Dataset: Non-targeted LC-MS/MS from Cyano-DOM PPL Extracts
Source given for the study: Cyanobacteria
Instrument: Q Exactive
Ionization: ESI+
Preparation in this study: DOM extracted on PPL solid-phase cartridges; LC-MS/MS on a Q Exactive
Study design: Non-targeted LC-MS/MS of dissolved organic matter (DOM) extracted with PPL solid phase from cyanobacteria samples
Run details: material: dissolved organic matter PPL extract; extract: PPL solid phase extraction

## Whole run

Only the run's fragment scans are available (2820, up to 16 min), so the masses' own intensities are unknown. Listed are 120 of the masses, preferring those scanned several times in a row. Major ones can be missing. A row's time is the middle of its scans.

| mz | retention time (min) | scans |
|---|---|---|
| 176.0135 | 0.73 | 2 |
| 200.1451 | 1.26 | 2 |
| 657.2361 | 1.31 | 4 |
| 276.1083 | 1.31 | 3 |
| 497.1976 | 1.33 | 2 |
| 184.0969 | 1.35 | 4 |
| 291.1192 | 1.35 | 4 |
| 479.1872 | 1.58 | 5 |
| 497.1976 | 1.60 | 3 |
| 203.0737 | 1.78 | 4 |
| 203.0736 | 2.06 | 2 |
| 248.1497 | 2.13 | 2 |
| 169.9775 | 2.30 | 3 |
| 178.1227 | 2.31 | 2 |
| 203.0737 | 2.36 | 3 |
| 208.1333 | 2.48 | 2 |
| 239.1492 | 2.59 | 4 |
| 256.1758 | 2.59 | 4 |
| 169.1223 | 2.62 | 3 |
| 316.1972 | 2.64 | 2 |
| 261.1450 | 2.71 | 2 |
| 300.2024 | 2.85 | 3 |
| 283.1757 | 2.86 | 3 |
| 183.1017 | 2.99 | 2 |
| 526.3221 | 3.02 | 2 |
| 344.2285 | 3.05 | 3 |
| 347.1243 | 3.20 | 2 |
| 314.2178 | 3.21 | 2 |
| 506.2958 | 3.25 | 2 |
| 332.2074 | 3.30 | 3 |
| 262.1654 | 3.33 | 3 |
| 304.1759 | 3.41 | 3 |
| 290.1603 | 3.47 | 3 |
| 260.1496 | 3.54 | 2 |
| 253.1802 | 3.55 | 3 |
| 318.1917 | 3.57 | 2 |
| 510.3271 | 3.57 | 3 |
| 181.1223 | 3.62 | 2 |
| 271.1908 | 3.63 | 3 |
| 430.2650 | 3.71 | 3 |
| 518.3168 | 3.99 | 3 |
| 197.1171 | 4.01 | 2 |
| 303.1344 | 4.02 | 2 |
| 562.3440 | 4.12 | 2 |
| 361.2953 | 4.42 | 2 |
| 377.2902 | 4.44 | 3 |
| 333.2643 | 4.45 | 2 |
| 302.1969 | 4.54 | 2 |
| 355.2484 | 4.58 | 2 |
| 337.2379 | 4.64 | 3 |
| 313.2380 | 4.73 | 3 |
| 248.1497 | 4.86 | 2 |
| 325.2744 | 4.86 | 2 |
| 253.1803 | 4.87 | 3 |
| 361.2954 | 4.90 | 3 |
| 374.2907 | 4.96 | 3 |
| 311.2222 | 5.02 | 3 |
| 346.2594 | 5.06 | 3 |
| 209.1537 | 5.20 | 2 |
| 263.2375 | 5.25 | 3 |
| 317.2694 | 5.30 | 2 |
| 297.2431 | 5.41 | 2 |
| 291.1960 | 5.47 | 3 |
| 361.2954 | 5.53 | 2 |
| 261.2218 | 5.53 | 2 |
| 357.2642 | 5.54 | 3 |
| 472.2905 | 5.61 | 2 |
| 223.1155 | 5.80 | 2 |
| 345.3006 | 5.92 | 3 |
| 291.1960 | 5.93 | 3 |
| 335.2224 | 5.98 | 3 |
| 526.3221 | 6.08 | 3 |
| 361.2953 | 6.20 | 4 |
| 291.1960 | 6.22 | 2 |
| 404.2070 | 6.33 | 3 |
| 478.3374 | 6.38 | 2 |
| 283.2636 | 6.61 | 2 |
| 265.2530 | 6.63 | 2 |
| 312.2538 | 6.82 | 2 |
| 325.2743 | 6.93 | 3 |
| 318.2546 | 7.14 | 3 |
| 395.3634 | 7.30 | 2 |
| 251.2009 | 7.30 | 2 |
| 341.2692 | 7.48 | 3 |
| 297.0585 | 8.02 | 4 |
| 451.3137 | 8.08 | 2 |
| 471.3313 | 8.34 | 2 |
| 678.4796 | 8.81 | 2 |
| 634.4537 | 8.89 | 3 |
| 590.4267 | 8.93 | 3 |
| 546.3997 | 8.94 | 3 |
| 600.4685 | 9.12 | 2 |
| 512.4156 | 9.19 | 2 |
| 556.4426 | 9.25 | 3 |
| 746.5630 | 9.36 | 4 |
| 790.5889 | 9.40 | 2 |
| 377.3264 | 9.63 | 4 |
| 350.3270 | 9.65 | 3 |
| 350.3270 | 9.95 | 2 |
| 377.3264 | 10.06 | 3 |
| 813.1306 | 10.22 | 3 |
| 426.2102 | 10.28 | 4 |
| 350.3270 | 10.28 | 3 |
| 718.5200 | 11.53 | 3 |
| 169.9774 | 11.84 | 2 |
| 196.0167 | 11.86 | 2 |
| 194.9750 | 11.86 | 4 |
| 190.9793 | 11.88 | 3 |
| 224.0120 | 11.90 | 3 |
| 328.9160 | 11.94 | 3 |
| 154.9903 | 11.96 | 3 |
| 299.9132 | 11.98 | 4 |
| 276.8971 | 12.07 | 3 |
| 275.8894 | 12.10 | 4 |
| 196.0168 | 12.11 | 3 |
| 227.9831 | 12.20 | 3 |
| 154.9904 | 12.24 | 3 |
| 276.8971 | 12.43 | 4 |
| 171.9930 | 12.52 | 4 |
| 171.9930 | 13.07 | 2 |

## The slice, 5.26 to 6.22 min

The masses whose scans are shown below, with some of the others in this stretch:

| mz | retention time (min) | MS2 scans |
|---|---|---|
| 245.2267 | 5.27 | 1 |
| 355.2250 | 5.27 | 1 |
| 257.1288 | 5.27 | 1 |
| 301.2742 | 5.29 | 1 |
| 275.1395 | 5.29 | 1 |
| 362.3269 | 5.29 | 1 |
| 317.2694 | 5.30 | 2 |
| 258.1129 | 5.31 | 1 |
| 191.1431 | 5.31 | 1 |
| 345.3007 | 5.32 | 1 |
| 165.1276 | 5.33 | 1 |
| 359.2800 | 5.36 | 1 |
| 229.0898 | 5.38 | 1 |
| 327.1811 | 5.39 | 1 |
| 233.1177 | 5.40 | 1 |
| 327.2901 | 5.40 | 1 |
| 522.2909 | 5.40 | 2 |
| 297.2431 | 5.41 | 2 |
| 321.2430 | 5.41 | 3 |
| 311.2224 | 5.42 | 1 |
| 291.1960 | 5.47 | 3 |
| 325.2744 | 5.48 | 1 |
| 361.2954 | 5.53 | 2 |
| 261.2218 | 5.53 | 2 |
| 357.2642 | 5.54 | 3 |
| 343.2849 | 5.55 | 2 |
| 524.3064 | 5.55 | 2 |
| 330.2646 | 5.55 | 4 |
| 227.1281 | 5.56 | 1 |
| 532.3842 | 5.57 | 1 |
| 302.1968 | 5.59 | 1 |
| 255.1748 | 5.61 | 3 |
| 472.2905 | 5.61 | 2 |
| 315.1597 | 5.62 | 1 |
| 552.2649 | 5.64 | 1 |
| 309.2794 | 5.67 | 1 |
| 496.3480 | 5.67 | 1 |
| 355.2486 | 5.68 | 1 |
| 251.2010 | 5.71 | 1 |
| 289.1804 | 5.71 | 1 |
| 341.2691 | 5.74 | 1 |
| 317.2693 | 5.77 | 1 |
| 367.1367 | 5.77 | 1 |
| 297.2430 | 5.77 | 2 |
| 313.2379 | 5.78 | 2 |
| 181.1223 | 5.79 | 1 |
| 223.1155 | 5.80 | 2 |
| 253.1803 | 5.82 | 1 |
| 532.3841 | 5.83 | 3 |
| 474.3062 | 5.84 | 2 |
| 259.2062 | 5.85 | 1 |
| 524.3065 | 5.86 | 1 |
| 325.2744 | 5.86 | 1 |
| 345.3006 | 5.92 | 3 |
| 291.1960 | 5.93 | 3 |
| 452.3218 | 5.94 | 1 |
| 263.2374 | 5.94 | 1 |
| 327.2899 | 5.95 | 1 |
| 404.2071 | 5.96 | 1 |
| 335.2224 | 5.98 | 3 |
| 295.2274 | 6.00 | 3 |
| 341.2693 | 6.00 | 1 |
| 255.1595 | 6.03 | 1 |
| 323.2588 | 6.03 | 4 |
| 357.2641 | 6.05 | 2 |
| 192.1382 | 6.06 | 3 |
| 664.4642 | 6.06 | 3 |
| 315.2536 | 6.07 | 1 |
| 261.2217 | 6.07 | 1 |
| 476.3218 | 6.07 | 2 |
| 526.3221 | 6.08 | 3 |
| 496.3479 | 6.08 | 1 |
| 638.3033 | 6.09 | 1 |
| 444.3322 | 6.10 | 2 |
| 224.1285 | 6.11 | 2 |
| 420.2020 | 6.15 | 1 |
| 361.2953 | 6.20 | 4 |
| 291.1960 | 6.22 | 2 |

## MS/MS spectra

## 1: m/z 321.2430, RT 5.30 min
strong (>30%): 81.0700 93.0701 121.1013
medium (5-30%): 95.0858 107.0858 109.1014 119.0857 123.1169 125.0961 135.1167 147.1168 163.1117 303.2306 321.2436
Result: Ion formula C20H33O3+; adduct and structure open.
Fragment ions: 321.2436 C20H33O3+ (precursor); 163.1117 C11H15O+; 147.1168 C11H15+; 135.1167 C10H15+; 125.0961 C8H13O+; 123.1169 C9H15+; 121.1013 C9H13+; 119.0857 C9H11+; 109.1014 C8H13+; 107.0858 C8H11+; 95.0858 C7H11+; 93.0701 C7H9+; 81.0700 C6H9+

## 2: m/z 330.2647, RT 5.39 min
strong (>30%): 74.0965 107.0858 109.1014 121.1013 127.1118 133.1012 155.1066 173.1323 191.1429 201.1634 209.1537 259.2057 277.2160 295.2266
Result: Ion formula probably C18H36NO4+.
Fragment ions: 295.2266 C18H31O3+; 277.2160 C18H29O2+; 259.2057 C18H27O+; 201.1634 C15H21+; 173.1323 C13H17+; 155.1066 C9H15O2+; 133.1012 C10H13+; 127.1118 C8H15O+; 121.1013 C9H13+; 109.1014 C8H13+; 107.0858 C8H11+

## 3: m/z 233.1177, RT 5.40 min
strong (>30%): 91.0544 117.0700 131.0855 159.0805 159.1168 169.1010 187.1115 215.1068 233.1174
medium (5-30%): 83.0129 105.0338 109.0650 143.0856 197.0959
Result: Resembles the [M+H]+ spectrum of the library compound (CC1C(=O)OC2C3=C(CO)C(=O)C=CC3(C)CCC12, m/z 263.1278); the precursor differs by -CH2O. (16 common, 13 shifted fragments) Likely C14H16O3, observed as [M+H]+. The scaffold is a hypothesis.
Fragment ions: 233.1174 C14H17O3+ (precursor); 215.1068 C14H15O2+; 197.0959 C14H13O+; 187.1115 C13H15O+; 169.1010 C13H13+; 159.1168 C12H15+; 159.0805 C11H11O+; 143.0856 C11H11+; 131.0855 C10H11+; 117.0700 C9H9+; 91.0544 C7H7+

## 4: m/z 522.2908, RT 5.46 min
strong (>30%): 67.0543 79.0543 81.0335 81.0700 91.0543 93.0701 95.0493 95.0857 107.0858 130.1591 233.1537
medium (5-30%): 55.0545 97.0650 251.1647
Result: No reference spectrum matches. Formula candidates: C24H44NO11+, score 0.47; C28H44NO6S+, score 0.13. Fragments with one fitting formula: 130.1591 C8H20N+, 107.0858 C8H11+, 97.0650 C6H9O+, 95.0857 C7H11+, 95.0493 C6H7O+, 93.0701 C7H9+, 91.0543 C7H7+, 81.0700 C6H9+, 81.0335 C5H5O+, 79.0543 C6H7+, 67.0543 C5H7+, 55.0545 C4H7+.

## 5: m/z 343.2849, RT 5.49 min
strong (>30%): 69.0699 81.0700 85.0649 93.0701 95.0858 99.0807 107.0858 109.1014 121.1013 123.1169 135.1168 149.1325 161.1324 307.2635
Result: C20H39O4+; most likely C20H38O4 as [M+H]+. No structure assigned.
Fragment ions: 307.2635 C20H35O2+; 161.1324 C12H17+; 149.1325 C11H17+; 135.1168 C10H15+; 123.1169 C9H15+; 121.1013 C9H13+; 109.1014 C8H13+; 107.0858 C8H11+; 99.0807 C6H11O+; 95.0858 C7H11+; 93.0701 C7H9+; 85.0649 C5H9O+; 81.0700 C6H9+; 69.0699 C5H9+

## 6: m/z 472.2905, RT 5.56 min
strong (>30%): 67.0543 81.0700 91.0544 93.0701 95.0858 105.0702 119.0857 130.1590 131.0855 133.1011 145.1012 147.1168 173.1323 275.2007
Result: Ion formula probably C24H42NO8+.
Fragment ions: 275.2007 C18H27O2+; 173.1323 C13H17+; 147.1168 C11H15+; 145.1012 C11H13+; 133.1011 C10H13+; 131.0855 C10H11+; 119.0857 C9H11+; 105.0702 C8H9+; 95.0858 C7H11+; 93.0701 C7H9+; 91.0544 C7H7+; 81.0700 C6H9+; 67.0543 C5H7+

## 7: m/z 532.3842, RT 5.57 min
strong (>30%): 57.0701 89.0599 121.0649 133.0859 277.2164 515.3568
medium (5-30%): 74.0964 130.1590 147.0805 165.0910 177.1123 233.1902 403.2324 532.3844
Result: Tentatively CC(C)(C)CC(C)(C)c1ccc(OCCOCCOCCOCCOCCOCCOCCO)cc1 (C28H50O8, [M+NH4]+).
Structure candidates for C28H50O8 [M+NH4]+, most likely first: CC(C)(C)CC(C)(C)c1ccc(OCCOCCOCCOCCOCCOCCOCCO)cc1: 0.67; something else: 0.33
Fragment ions: 532.3844 C28H54NO8+ (precursor); 515.3568 C28H51O8+; 403.2324 C20H35O8+; 277.2164 C18H29O2+; 233.1902 C16H25O+; 165.0910 C10H13O2+; 147.0805 C10H11O+; 121.0649 C8H9O+; 57.0701 C4H9+

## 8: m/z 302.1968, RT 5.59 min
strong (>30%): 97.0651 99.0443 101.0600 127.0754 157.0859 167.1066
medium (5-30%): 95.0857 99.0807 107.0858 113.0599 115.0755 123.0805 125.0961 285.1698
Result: Ion formula C15H28NO5+; adduct and structure open.
Fragment ions: 285.1698 C15H25O5+; 167.1066 C10H15O2+; 157.0859 C8H13O3+; 127.0754 C7H11O2+; 125.0961 C8H13O+; 123.0805 C8H11O+; 115.0755 C6H11O2+; 113.0599 C6H9O2+; 107.0858 C8H11+; 101.0600 C5H9O2+; 99.0807 C6H11O+; 99.0443 C5H7O2+; 97.0651 C6H9O+; 95.0857 C7H11+

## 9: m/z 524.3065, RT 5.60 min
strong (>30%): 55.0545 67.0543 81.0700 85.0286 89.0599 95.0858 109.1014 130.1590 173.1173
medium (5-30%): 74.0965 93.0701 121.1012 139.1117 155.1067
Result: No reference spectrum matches. Formula candidates: C24H46NO11+, score 0.50. Under C24H46NO11+: peaks explained: 173.1173 C9H17O3+, 155.1067 C9H15O2+, 139.1117 C9H15O+, 121.1012 C9H13+, 109.1014 C8H13+, 95.0858 C7H11+, 93.0701 C7H9+, 89.0599 C4H9O2+, 85.0286 C4H5O2+, 81.0700 C6H9+, 67.0543 C5H7+, 55.0545 C4H7+.

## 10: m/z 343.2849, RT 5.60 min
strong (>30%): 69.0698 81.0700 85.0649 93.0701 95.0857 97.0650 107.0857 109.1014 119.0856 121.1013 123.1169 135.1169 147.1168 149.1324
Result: C20H39O4+; most likely C20H38O4 as [M+H]+. No structure assigned.
Fragment ions: 149.1324 C11H17+; 147.1168 C11H15+; 135.1169 C10H15+; 123.1169 C9H15+; 121.1013 C9H13+; 119.0856 C9H11+; 109.1014 C8H13+; 107.0857 C8H11+; 97.0650 C6H9O+; 95.0857 C7H11+; 93.0701 C7H9+; 85.0649 C5H9O+; 81.0700 C6H9+; 69.0698 C5H9+

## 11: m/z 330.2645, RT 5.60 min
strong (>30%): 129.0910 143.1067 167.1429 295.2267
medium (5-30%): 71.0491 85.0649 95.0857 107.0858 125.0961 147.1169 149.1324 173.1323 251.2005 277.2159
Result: Ion formula C18H36NO4+; adduct and structure open.
Fragment ions: 295.2267 C18H31O3+; 277.2159 C18H29O2+; 251.2005 C16H27O2+; 173.1323 C13H17+; 167.1429 C11H19O+; 149.1324 C11H17+; 147.1169 C11H15+; 143.1067 C8H15O2+; 129.0910 C7H13O2+; 125.0961 C8H13O+; 107.0858 C8H11+; 95.0857 C7H11+; 85.0649 C5H9O+; 71.0491 C4H7O+

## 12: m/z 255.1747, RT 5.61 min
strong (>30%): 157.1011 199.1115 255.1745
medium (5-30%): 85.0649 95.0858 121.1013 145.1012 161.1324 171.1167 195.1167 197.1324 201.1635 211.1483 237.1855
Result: Ion formula C18H23O+; adduct and structure open.
Fragment ions: 255.1745 C18H23O+ (precursor); 211.1483 C16H19+; 201.1635 C15H21+; 199.1115 C14H15O+; 197.1324 C15H17+; 195.1167 C15H15+; 171.1167 C13H15+; 161.1324 C12H17+; 157.1011 C12H13+; 145.1012 C11H13+; 121.1013 C9H13+; 95.0858 C7H11+; 85.0649 C5H9O+

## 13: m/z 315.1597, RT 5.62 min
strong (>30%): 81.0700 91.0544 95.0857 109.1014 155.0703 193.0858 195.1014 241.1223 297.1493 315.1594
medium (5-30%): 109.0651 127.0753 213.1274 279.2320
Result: Ion formula C19H23O4+; adduct and structure open.
Fragment ions: 315.1594 C19H23O4+ (precursor); 297.1493 C19H21O3+; 241.1223 C16H17O2+; 213.1274 C15H17O+; 195.1014 C11H15O3+; 193.0858 C11H13O3+; 155.0703 C8H11O3+; 127.0753 C7H11O2+; 109.1014 C8H13+; 109.0651 C7H9O+; 95.0857 C7H11+; 91.0544 C7H7+; 81.0700 C6H9+

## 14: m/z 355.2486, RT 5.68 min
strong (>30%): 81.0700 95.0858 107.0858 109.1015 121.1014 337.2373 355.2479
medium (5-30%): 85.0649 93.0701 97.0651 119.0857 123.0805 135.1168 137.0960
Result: Ion formula C20H35O5+; adduct and structure open.
Fragment ions: 355.2479 C20H35O5+ (precursor); 337.2373 C20H33O4+; 137.0960 C9H13O+; 135.1168 C10H15+; 123.0805 C8H11O+; 121.1014 C9H13+; 119.0857 C9H11+; 109.1015 C8H13+; 107.0858 C8H11+; 97.0651 C6H9O+; 95.0858 C7H11+; 93.0701 C7H9+; 85.0649 C5H9O+; 81.0700 C6H9+

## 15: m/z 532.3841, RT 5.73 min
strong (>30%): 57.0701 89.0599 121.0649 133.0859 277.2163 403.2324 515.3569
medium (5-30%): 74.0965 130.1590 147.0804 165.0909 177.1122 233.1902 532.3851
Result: Ion formula probably C28H54NO8+.
Fragment ions: 532.3851 C28H54NO8+ (precursor); 515.3569 C28H51O8+; 403.2324 C20H35O8+; 277.2163 C18H29O2+; 233.1902 C16H25O+; 165.0909 C10H13O2+; 147.0804 C10H11O+; 121.0649 C8H9O+; 57.0701 C4H9+

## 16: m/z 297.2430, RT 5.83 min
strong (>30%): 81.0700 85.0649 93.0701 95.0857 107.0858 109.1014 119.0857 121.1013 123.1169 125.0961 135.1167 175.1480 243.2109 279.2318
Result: Ion formula C18H33O3+; adduct and structure open.
Fragment ions: 279.2318 C18H31O2+; 243.2109 C18H27+; 135.1167 C10H15+; 125.0961 C8H13O+; 123.1169 C9H15+; 121.1013 C9H13+; 119.0857 C9H11+; 109.1014 C8H13+; 107.0858 C8H11+; 95.0857 C7H11+; 93.0701 C7H9+; 85.0649 C5H9O+; 81.0700 C6H9+

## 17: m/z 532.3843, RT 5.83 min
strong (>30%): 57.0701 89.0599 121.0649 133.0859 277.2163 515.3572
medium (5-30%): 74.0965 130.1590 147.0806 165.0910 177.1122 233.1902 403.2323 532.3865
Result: Tentatively CC(C)(C)CC(C)(C)c1ccc(OCCOCCOCCOCCOCCOCCOCCO)cc1 (C28H50O8, [M+NH4]+).
Structure candidates for C28H50O8 [M+NH4]+, most likely first: CC(C)(C)CC(C)(C)c1ccc(OCCOCCOCCOCCOCCOCCOCCO)cc1: 0.67; something else: 0.33
Fragment ions: 532.3865 C28H54NO8+ (precursor); 515.3572 C28H51O8+; 403.2323 C20H35O8+; 277.2163 C18H29O2+; 233.1902 C16H25O+; 165.0910 C10H13O2+; 147.0806 C10H11O+; 121.0649 C8H9O+; 57.0701 C4H9+

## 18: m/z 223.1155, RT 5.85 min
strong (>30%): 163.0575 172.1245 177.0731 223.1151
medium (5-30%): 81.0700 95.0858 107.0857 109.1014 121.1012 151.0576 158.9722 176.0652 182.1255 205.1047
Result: Ion formula probably C13H19OS+.
Fragment ions: 223.1151 C13H19OS+ (precursor); 205.1047 C13H17S+; 177.0731 C11H13S+; 176.0652 C11H12S+•; 172.1245 C13H16+•; 163.0575 C10H11S+; 151.0576 C9H11S+; 121.1012 C9H13+; 109.1014 C8H13+; 107.0857 C8H11+; 95.0858 C7H11+; 81.0700 C6H9+

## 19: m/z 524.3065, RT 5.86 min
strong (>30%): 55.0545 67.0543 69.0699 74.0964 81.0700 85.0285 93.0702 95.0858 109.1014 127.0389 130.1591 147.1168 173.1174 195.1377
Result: Ion formula probably C24H46NO11+. A better scan would help confirm this.
Fragment ions: 195.1377 C12H19O2+; 173.1174 C9H17O3+; 147.1168 C11H15+; 127.0389 C6H7O3+; 109.1014 C8H13+; 95.0858 C7H11+; 93.0702 C7H9+; 85.0285 C4H5O2+; 81.0700 C6H9+; 69.0699 C5H9+; 67.0543 C5H7+; 55.0545 C4H7+

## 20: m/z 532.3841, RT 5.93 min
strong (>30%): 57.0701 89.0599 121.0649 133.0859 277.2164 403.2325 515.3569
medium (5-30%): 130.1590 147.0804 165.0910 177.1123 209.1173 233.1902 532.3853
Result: Tentatively CC(C)(C)CC(C)(C)c1ccc(OCCOCCOCCOCCOCCOCCOCCO)cc1 (C28H50O8, [M+NH4]+).
Structure candidates for C28H50O8 [M+NH4]+, most likely first: CC(C)(C)CC(C)(C)c1ccc(OCCOCCOCCOCCOCCOCCOCCO)cc1: 0.67; something else: 0.33
Fragment ions: 532.3853 C28H54NO8+ (precursor); 515.3569 C28H51O8+; 403.2325 C20H35O8+; 277.2164 C18H29O2+; 233.1902 C16H25O+; 209.1173 C12H17O3+; 165.0910 C10H13O2+; 147.0804 C10H11O+; 121.0649 C8H9O+; 57.0701 C4H9+

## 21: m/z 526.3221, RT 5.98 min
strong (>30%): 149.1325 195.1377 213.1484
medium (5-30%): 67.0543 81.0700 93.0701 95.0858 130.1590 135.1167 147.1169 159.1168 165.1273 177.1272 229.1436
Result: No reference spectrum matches. Formula candidates: C24H48NO11+, score 0.53. Under C24H48NO11+: assigned ions: 229.1436 C12H21O4+, 213.1484 C12H21O3+, 195.1377 C12H19O2+, 177.1272 C12H17O+, 165.1273 C11H17O+, 159.1168 C12H15+, 149.1325 C11H17+, 147.1169 C11H15+, 135.1167 C10H15+, 95.0858 C7H11+, 93.0701 C7H9+, 81.0700 C6H9+, 67.0543 C5H7+.

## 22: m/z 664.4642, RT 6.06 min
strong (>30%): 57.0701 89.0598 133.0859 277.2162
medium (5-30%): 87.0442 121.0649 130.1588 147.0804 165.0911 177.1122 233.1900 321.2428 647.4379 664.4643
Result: Ion formula C34H66NO11+; adduct and structure open.
Fragment ions: 664.4643 C34H66NO11+ (precursor); 647.4379 C34H63O11+; 321.2428 C20H33O3+; 277.2162 C18H29O2+; 233.1900 C16H25O+; 177.1122 C8H17O4+; 165.0911 C10H13O2+; 147.0804 C10H11O+; 133.0859 C6H13O3+; 121.0649 C8H9O+; 89.0598 C4H9O2+; 87.0442 C4H7O2+; 57.0701 C4H9+

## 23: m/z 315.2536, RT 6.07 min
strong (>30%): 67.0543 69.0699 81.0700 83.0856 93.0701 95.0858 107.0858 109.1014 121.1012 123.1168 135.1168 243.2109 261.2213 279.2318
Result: C18H35O4+; most likely C18H34O4 as [M+H]+. No structure assigned.
Structure candidates for C18H34O4 [M+H]+, most likely first: 18-hydroxy-(9,10)-epoxy-octadecanoate, O=C(O)CCCCCCCC1OC1CCCCCCCCO: 0.11; something else: 0.89
Fragment ions: 279.2318 C18H31O2+; 261.2213 C18H29O+; 243.2109 C18H27+; 135.1168 C10H15+; 123.1168 C9H15+; 121.1012 C9H13+; 109.1014 C8H13+; 107.0858 C8H11+; 95.0858 C7H11+; 93.0701 C7H9+; 83.0856 C6H11+; 81.0700 C6H9+; 69.0699 C5H9+; 67.0543 C5H7+

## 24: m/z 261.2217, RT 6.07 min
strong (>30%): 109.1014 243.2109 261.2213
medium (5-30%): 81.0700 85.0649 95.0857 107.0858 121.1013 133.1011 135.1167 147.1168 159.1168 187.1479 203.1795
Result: Ion formula C18H29O+; adduct and structure open.
Fragment ions: 261.2213 C18H29O+ (precursor); 243.2109 C18H27+; 203.1795 C15H23+; 187.1479 C14H19+; 159.1168 C12H15+; 147.1168 C11H15+; 135.1167 C10H15+; 133.1011 C10H13+; 121.1013 C9H13+; 109.1014 C8H13+; 107.0858 C8H11+; 95.0857 C7H11+; 85.0649 C5H9O+; 81.0700 C6H9+

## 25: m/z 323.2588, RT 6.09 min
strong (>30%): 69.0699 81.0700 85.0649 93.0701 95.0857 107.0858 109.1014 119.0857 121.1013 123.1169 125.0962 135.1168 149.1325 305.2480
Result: Ion formula C20H35O3+; adduct and structure open.
Fragment ions: 305.2480 C20H33O2+; 149.1325 C11H17+; 135.1168 C10H15+; 125.0962 C8H13O+; 123.1169 C9H15+; 121.1013 C9H13+; 119.0857 C9H11+; 109.1014 C8H13+; 107.0858 C8H11+; 95.0857 C7H11+; 93.0701 C7H9+; 85.0649 C5H9O+; 81.0700 C6H9+; 69.0699 C5H9+

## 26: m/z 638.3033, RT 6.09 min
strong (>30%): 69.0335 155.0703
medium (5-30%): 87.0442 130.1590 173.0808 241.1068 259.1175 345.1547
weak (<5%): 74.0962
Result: [M+NH4]+ of C28H44O15, probably CC(O)CC(=O)OC(C)CC(=O)OC(C)CC(=O)OC(C)CC(=O)OC(C)CC(=O)OC(C)CC(=O)OC(C)CC(=O)O.
Structure candidates for C28H44O15 [M+NH4]+, most likely first: CC(O)CC(=O)OC(C)CC(=O)OC(C)CC(=O)OC(C)CC(=O)OC(C)CC(=O)OC(C)CC(=O)OC(C)CC(=O)O: 0.77; something else: 0.23
Fragment ions: 345.1547 C16H25O8+; 259.1175 C12H19O6+; 241.1068 C12H17O5+; 173.0808 C8H13O4+; 155.0703 C8H11O3+; 87.0442 C4H7O2+; 69.0335 C4H5O+

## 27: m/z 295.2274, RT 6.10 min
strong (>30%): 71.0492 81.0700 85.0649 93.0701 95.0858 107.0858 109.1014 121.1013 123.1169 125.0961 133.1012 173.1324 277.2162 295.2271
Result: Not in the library, but it fragments like 1-methyl-4-(6-methylhept-5-en-2-yl)-2,3-dioxabicyclo[2.2.2]oct-5-ene (CC(C)=CCCC(C)C12C=CC(C)(CC1)OO2) offset by +58.0419 = +C3H6O. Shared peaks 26, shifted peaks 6. That gives C18H30O3 ([M+H]+). Treat the relationship as a lead only.
Fragment ions: 295.2271 C18H31O3+ (precursor); 277.2162 C18H29O2+; 133.1012 C10H13+; 125.0961 C8H13O+; 123.1169 C9H15+; 121.1013 C9H13+; 109.1014 C8H13+; 107.0858 C8H11+; 95.0858 C7H11+; 93.0701 C7H9+; 85.0649 C5H9O+; 81.0700 C6H9+; 71.0492 C4H7O+

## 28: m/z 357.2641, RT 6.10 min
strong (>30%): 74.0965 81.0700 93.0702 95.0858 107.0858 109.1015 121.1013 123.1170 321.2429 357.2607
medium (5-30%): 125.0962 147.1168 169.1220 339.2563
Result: C20H37O5+; most likely C20H36O5 as [M+H]+. No structure assigned.
Fragment ions: 357.2607 C20H37O5+ (precursor); 321.2429 C20H33O3+; 169.1220 C10H17O2+; 147.1168 C11H15+; 125.0962 C8H13O+; 123.1170 C9H15+; 121.1013 C9H13+; 109.1015 C8H13+; 107.0858 C8H11+; 95.0858 C7H11+; 93.0702 C7H9+; 81.0700 C6H9+

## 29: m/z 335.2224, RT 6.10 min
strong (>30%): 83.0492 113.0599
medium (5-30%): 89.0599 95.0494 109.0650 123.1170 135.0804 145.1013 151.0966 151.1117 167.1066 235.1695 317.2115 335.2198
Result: Ion formula C20H31O4+; adduct and structure open.
Fragment ions: 335.2198 C20H31O4+ (precursor); 317.2115 C20H29O3+; 235.1695 C15H23O2+; 167.1066 C10H15O2+; 151.1117 C10H15O+; 151.0966 C6H15O4+; 145.1013 C11H13+; 135.0804 C9H11O+; 123.1170 C9H15+; 113.0599 C6H9O2+; 109.0650 C7H9O+; 95.0494 C6H7O+; 83.0492 C5H7O+

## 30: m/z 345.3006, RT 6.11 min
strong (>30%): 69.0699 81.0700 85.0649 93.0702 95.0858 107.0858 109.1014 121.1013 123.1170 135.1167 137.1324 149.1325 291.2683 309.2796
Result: C20H41O4+; most likely C20H40O4 as [M+H]+. No structure assigned.
Fragment ions: 309.2796 C20H37O2+; 291.2683 C20H35O+; 149.1325 C11H17+; 137.1324 C10H17+; 135.1167 C10H15+; 123.1170 C9H15+; 121.1013 C9H13+; 109.1014 C8H13+; 107.0858 C8H11+; 95.0858 C7H11+; 93.0702 C7H9+; 85.0649 C5H9O+; 81.0700 C6H9+; 69.0699 C5H9+

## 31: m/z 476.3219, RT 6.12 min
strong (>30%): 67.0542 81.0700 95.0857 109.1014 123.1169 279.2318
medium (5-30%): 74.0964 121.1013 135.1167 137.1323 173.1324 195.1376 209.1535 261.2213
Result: C24H46NO8+; most likely C24H42O8 as [M+NH4]+. No structure assigned.
Fragment ions: 279.2318 C18H31O2+; 261.2213 C18H29O+; 209.1535 C13H21O2+; 195.1376 C12H19O2+; 173.1324 C13H17+; 137.1323 C10H17+; 135.1167 C10H15+; 123.1169 C9H15+; 121.1013 C9H13+; 109.1014 C8H13+; 95.0857 C7H11+; 81.0700 C6H9+; 67.0542 C5H7+

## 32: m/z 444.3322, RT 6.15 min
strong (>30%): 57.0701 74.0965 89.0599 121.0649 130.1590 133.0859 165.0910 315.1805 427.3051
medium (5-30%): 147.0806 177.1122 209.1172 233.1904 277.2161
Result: Ion formula C24H46NO6+; adduct and structure open.
Fragment ions: 427.3051 C24H43O6+; 315.1805 C16H27O6+; 233.1904 C16H25O+; 209.1172 C12H17O3+; 165.0910 C10H13O2+; 147.0806 C10H11O+; 121.0649 C8H9O+; 57.0701 C4H9+

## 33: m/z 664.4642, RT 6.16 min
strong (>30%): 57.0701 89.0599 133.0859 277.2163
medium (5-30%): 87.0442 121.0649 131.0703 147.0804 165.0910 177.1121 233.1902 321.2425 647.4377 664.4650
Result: Ion formula C34H66NO11+; adduct and structure open. Likely class: Benzene and substituted derivatives.
Fragment ions: 664.4650 C34H66NO11+ (precursor); 647.4377 C34H63O11+; 321.2425 C20H33O3+; 277.2163 C18H29O2+; 233.1902 C16H25O+; 177.1121 C8H17O4+; 165.0910 C10H13O2+; 147.0804 C10H11O+; 133.0859 C6H13O3+; 131.0703 C6H11O3+; 121.0649 C8H9O+; 89.0599 C4H9O2+; 87.0442 C4H7O2+; 57.0701 C4H9+

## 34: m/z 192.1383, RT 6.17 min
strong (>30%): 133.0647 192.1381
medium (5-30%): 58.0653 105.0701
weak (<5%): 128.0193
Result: Ion formula C12H18NO+; adduct and structure open.
Fragment ions: 192.1381 C12H18NO+ (precursor); 133.0647 C9H9O+; 105.0701 C8H9+; 58.0653 C3H8N+

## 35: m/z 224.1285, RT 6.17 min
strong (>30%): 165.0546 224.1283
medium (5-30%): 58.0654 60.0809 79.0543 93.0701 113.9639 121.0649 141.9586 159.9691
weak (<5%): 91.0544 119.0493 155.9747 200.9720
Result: Ion formula C12H18NO3+; adduct and structure open.
Fragment ions: 224.1283 C12H18NO3+ (precursor); 165.0546 C9H9O3+; 121.0649 C8H9O+; 119.0493 C8H7O+; 93.0701 C7H9+; 91.0544 C7H7+; 79.0543 C6H7+; 60.0809 C3H10N+; 58.0654 C3H8N+

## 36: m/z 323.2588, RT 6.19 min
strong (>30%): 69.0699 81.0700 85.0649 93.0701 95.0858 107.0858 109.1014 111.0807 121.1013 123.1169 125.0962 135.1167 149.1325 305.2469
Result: Level 3: related to FA 18:2;O, with +C2H2 (+26.0157 Da). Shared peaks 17, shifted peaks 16. So [M+H]+ of C20H34O3. Likely change: C2H2 more (two carbons and a double bond). The scaffold is a hypothesis.
Fragment ions: 305.2469 C20H33O2+; 149.1325 C11H17+; 135.1167 C10H15+; 125.0962 C8H13O+; 123.1169 C9H15+; 121.1013 C9H13+; 111.0807 C7H11O+; 109.1014 C8H13+; 107.0858 C8H11+; 95.0858 C7H11+; 93.0701 C7H9+; 85.0649 C5H9O+; 81.0700 C6H9+; 69.0699 C5H9+

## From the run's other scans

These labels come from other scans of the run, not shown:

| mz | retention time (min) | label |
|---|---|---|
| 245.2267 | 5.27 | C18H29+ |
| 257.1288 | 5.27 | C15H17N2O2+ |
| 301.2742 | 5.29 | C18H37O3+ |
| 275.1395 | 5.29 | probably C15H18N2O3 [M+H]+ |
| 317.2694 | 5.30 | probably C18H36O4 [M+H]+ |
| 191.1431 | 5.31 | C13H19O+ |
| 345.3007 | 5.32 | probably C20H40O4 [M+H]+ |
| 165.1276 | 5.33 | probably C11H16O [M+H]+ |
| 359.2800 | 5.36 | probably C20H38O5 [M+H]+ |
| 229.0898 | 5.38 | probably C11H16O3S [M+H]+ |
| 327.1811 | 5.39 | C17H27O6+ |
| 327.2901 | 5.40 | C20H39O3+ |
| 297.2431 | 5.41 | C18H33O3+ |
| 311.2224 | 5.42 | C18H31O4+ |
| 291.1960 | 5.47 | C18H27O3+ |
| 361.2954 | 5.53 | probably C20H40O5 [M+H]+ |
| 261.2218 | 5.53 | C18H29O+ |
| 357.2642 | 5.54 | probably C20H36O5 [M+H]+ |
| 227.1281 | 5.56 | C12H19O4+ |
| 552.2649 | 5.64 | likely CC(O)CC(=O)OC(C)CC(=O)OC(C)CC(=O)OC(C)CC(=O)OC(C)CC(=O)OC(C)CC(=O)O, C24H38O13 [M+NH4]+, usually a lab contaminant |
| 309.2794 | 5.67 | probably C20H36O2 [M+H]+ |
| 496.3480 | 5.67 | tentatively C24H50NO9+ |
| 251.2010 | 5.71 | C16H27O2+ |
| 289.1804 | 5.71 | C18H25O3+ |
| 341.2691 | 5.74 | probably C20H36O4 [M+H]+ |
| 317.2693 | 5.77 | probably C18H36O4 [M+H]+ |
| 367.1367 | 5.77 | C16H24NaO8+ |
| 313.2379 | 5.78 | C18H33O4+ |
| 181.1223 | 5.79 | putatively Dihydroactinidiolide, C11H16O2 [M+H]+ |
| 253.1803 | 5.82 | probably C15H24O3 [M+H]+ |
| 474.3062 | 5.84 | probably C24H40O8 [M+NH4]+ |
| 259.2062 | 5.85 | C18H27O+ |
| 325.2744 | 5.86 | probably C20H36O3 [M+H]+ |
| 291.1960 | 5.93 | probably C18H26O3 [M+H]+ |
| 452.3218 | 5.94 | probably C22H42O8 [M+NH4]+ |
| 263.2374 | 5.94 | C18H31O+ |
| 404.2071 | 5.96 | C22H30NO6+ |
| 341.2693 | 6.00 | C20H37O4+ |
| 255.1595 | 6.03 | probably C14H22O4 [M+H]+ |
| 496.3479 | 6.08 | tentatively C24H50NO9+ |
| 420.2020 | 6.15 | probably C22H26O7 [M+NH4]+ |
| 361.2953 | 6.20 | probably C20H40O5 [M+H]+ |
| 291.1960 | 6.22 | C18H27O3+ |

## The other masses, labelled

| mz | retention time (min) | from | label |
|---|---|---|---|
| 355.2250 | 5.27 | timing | probably [M+K]+ of the molecule that gives 317.2694 (C18H36O4) |
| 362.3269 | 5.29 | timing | probably [M+NH4]+ of the molecule that gives 345.3007 (C20H40O4) |
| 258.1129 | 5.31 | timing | probably [M+H-NH3]+ of the molecule that gives 275.1395 (C15H18N2O3) |
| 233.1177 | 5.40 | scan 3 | probably C14H16O3 [M+H]+ |
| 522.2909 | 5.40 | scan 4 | no label |
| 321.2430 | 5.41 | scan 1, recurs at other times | C20H33O3+ (perhaps background, or a peak's tail) |
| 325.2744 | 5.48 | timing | probably [M+H-2H2O]+ of the molecule that gives 361.2954 (C20H40O5) |
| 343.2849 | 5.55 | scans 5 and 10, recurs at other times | probably C20H38O4 [M+H]+ (perhaps background, or a peak's tail) |
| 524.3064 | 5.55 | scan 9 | no label |
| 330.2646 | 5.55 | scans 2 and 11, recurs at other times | tentatively C18H36NO4+ (perhaps background, or a peak's tail) |
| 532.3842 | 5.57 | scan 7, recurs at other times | tentatively CC(C)(C)CC(C)(C)c1ccc(OCCOCCOCCOCCOCCOCCOCCO)cc1, C28H50O8 [M+NH4]+, usually a lab contaminant (perhaps background, or a peak's tail) |
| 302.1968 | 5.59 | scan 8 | C15H28NO5+ |
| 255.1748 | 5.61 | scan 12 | C18H23O+ |
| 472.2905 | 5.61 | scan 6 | tentatively C24H42NO8+ |
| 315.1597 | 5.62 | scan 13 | C19H23O4+ |
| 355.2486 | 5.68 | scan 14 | C20H35O5+ |
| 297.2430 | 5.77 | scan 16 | C18H33O3+ |
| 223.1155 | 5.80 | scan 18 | tentatively C13H19OS+ |
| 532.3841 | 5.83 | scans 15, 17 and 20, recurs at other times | tentatively CC(C)(C)CC(C)(C)c1ccc(OCCOCCOCCOCCOCCOCCOCCO)cc1, C28H50O8 [M+NH4]+, usually a lab contaminant (perhaps background, or a peak's tail) |
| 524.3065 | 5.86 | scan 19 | tentatively C24H46NO11+ |
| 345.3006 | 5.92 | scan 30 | probably C20H40O4 [M+H]+ |
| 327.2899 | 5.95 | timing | probably [M+H-H2O]+ of the molecule that gives 345.3006 (C20H40O4) |
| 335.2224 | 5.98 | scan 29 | C20H31O4+ |
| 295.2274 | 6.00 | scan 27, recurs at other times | probably C18H30O3 [M+H]+ (perhaps background, or a peak's tail) |
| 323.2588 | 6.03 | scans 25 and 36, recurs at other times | probably C20H34O3 [M+H]+ (perhaps background, or a peak's tail) |
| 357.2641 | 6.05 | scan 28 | probably C20H36O5 [M+H]+ |
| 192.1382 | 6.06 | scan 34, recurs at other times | C12H18NO+ (perhaps background, or a peak's tail) |
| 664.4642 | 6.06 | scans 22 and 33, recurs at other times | C34H66NO11+ (perhaps background, or a peak's tail) |
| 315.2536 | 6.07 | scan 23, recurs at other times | probably C18H34O4 [M+H]+ (perhaps background, or a peak's tail) |
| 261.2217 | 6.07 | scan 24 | C18H29O+ |
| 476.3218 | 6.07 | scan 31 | probably C24H42O8 [M+NH4]+ |
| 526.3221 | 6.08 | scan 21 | no label |
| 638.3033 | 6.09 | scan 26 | likely CC(O)CC(=O)OC(C)CC(=O)OC(C)CC(=O)OC(C)CC(=O)OC(C)CC(=O)OC(C)CC(=O)OC(C)CC(=O)O, C28H44O15 [M+NH4]+, usually a lab contaminant |
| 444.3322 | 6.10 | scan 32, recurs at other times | C24H46NO6+ (perhaps background, or a peak's tail) |
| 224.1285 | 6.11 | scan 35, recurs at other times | C12H18NO3+ (perhaps background, or a peak's tail) |

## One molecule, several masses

- At 5.29 min, 2 masses probably come from one molecule, C15H18N2O3: 275.1395 [M+H]+ and 258.1129 [M+H-NH3]+.
- At 5.30 min, 2 masses probably come from one molecule, C18H36O4: 317.2694 [M+H]+ and 355.2250 [M+K]+.
- At 5.32 min, 2 masses probably come from one molecule, C20H40O4: 345.3007 [M+H]+ and 362.3269 [M+NH4]+.
- At 5.53 min, 2 masses probably come from one molecule, C20H40O5: 361.2954 [M+H]+ and 325.2744 [M+H-2H2O]+.
- At 5.92 min, 2 masses probably come from one molecule, C20H40O4: 345.3006 [M+H]+ and 327.2899 [M+H-H2O]+.